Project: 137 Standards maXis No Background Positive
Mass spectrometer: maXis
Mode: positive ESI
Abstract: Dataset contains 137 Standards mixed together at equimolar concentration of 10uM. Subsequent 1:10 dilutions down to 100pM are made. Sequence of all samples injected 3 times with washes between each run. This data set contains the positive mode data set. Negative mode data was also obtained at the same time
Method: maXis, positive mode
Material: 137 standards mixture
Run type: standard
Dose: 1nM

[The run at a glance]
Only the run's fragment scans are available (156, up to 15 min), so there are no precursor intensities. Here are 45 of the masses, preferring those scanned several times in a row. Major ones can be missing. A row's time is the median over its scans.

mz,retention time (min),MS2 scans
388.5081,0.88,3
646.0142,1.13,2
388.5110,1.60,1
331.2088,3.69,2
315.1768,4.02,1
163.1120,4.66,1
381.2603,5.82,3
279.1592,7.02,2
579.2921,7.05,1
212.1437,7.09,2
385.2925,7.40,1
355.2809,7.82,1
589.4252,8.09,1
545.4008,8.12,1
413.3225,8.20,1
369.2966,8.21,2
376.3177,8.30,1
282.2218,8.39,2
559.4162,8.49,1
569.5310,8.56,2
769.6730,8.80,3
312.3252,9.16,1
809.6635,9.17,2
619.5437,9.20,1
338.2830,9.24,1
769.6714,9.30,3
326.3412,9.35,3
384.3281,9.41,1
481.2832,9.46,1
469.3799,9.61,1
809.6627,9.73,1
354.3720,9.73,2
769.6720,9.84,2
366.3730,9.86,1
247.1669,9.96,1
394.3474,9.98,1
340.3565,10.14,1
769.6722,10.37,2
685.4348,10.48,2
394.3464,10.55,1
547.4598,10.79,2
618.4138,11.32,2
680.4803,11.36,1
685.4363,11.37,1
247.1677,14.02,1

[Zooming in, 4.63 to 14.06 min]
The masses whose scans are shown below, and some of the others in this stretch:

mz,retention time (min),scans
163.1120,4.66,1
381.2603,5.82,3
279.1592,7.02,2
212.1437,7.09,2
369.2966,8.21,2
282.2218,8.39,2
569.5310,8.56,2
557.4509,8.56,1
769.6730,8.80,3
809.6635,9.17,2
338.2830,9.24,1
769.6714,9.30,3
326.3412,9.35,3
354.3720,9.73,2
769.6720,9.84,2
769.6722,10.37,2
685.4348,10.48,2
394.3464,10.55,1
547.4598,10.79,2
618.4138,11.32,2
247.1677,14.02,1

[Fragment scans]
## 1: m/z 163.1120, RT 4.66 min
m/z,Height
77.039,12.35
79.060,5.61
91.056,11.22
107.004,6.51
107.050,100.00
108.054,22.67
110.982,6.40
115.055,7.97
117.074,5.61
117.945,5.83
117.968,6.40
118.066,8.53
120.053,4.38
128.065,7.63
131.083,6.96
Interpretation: Ion C11H15O+, likely [M+H]+ of C11H14O; structure open. (p = 0.91).
Assigned peaks:
- 77.039: C6H5+ (loss of C5H10O)
- 107.050: C7H7O+ (loss of C4H8)
- 115.055: C9H7+

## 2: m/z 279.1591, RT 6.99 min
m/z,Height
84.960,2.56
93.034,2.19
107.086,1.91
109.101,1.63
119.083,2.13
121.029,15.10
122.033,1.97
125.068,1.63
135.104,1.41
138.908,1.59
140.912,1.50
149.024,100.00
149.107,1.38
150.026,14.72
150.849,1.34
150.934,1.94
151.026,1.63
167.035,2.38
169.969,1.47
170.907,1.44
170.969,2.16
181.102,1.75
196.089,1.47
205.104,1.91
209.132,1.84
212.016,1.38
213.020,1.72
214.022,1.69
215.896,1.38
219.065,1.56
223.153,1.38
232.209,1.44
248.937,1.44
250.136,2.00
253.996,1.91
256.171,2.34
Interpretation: Ion C16H23O4+, likely [M+H]+ of C16H22O4; structure open. (p = 0.93). Likely class: Benzene and substituted derivatives.
Assigned peaks:
- 121.029: C7H5O2+ (loss of C9H18O2)
- 149.024: C8H5O3+ (loss of C8H18O)
Possible structures for C16H22O4 [M+H]+ (probability):
- Octyl hydrogen phthalate, CCCCCCCCOC(=O)c1ccccc1C(=O)O 0.10
- Diisobutyl phthalate, CC(C)COC(=O)c1ccccc1C(=O)OCC(C)C 0.07
- Dibutyl phthalate, CCCCOC(=O)c1ccccc1C(=O)OCCCC 0.05
- Butyl isobutyl phthalate, CCCCOC(=O)c1ccccc1C(=O)OCC(C)C 0.03
- something else 0.75

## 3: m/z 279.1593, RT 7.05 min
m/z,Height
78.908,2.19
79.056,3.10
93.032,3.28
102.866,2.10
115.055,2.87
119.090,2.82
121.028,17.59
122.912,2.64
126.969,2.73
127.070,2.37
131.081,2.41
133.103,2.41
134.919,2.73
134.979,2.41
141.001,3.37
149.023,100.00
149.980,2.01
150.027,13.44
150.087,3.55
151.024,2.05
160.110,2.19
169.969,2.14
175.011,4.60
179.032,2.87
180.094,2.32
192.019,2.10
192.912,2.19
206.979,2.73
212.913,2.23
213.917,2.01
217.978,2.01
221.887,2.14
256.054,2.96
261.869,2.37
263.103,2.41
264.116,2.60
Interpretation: Ion C16H23O4+, likely [M+H]+ of C16H22O4; structure open. (p = 0.90). Likely class: Benzene and substituted derivatives.
Assigned peaks:
- 121.028: C7H5O2+ (loss of C9H18O2)
- 149.023: C8H5O3+ (loss of C8H18O)
Possible structures for C16H22O4 [M+H]+ (probability):
- Dibutyl phthalate, CCCCOC(=O)c1ccccc1C(=O)OCCCC 0.26
- Octyl hydrogen phthalate, CCCCCCCCOC(=O)c1ccccc1C(=O)O 0.13
- Diisobutyl phthalate, CC(C)COC(=O)c1ccccc1C(=O)OCC(C)C 0.06
- something else 0.55

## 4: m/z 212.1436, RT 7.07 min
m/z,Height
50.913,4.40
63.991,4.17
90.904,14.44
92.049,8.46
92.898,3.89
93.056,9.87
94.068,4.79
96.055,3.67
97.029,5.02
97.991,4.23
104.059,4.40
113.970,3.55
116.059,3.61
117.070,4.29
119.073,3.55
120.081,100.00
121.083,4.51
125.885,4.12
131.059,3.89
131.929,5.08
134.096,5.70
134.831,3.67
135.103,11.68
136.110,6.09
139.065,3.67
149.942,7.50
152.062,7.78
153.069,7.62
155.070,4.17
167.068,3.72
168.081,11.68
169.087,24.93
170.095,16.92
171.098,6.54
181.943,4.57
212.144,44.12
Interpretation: Ion C15H18N+, likely [M+H]+ of C15H17N; structure open. (p = 0.95).
Assigned peaks:
- 92.049: C6H6N+ (loss of C9H12)
- 117.070: C9H9+ (loss of C6H9N)
- 120.081: C8H10N+ (loss of C7H8)
- 134.096: C9H12N+ (loss of C6H6)
- 135.103: C9H13N+•
- 153.069: C12H9+ (loss of C3H9N)
- 168.081: C12H10N+ (loss of C3H8)
- 170.095: C12H12N+ (loss of C3H6)
- 212.144: C15H18N+ precursor
Possible structures for C15H17N [M+H]+ (probability):
- N-phenyl-4-propan-2-ylaniline, CC(C)c1ccc(Nc2ccccc2)cc1 0.21
- something else 0.79

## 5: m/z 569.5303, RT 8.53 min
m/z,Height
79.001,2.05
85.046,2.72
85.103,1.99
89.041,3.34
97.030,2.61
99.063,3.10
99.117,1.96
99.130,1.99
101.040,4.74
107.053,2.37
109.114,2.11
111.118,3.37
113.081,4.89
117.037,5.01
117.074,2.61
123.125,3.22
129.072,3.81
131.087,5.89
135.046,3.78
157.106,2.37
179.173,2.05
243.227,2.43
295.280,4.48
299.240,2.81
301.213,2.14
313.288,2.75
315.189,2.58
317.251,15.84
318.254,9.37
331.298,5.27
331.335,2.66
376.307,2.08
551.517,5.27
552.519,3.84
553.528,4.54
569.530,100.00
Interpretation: Losses from the precursor: H2O to 551.517. By mass alone: 99.117 C7H15+. No confident formula. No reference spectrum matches.

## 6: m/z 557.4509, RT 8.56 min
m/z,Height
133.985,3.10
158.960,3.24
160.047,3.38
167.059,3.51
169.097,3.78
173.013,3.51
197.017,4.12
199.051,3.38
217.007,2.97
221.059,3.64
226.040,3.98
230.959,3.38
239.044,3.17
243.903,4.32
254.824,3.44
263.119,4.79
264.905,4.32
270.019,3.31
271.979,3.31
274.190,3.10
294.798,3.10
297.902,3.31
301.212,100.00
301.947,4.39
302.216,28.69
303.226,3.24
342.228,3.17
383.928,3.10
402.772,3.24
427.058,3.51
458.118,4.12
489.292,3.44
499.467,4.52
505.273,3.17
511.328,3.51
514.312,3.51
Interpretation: Best ion formula, uncertain: C31H61N2O6+. (p = 0.57).
Assigned peaks:
- 301.212: C15H29N2O4+

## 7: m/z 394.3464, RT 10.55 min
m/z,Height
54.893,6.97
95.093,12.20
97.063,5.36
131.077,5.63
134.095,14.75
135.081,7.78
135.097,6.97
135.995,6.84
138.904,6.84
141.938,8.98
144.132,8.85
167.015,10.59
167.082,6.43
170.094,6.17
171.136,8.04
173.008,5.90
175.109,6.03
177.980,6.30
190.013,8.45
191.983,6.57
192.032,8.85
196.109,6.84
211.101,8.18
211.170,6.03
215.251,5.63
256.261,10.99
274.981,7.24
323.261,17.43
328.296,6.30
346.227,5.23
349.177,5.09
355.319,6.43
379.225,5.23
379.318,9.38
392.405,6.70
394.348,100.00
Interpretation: Best ion formula, uncertain: C28H44N+. The call may need more than this one scan.

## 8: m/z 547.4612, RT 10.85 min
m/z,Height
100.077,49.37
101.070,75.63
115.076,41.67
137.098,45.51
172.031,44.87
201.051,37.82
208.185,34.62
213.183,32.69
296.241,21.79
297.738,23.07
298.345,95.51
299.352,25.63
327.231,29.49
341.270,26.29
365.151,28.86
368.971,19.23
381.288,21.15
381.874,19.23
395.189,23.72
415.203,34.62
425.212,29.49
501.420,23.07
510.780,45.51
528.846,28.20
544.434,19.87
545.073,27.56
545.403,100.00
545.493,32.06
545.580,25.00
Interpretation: Losses from the precursor: C2H6O to 501.420. By mass alone: 115.076 C6H11O2+, 101.070 C4H9N2O+. No confident formula. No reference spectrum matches.

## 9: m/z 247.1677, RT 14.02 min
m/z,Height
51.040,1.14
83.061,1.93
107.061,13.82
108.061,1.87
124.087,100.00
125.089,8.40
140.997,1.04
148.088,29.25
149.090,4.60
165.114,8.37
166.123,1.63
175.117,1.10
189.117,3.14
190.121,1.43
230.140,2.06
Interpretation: Best ion formula, uncertain: C12H19N6+. (p = 0.74).
Assigned peaks:
- 107.061: C6H7N2+ (loss of C6H12N4)
- 124.087: C6H10N3+ (loss of C6H9N3)
- 165.114: C8H13N4+ (loss of C4H6N2)

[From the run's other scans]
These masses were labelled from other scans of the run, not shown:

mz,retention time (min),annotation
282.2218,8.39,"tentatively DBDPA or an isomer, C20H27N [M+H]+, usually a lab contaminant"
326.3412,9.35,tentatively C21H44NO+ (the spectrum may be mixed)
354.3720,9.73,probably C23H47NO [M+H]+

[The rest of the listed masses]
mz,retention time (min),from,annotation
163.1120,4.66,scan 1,probably C11H14O [M+H]+
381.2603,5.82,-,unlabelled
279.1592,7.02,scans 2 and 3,probably C16H22O4 [M+H]+
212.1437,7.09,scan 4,probably C15H17N [M+H]+
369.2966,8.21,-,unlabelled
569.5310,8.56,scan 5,unlabelled
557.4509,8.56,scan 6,tentatively C31H61N2O6+
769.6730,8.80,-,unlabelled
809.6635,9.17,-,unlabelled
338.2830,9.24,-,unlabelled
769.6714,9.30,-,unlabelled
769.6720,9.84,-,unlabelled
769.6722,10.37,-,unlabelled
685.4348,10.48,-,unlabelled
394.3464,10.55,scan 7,tentatively C28H44N+
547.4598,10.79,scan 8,unlabelled
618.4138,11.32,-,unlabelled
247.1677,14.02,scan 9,tentatively C12H19N6+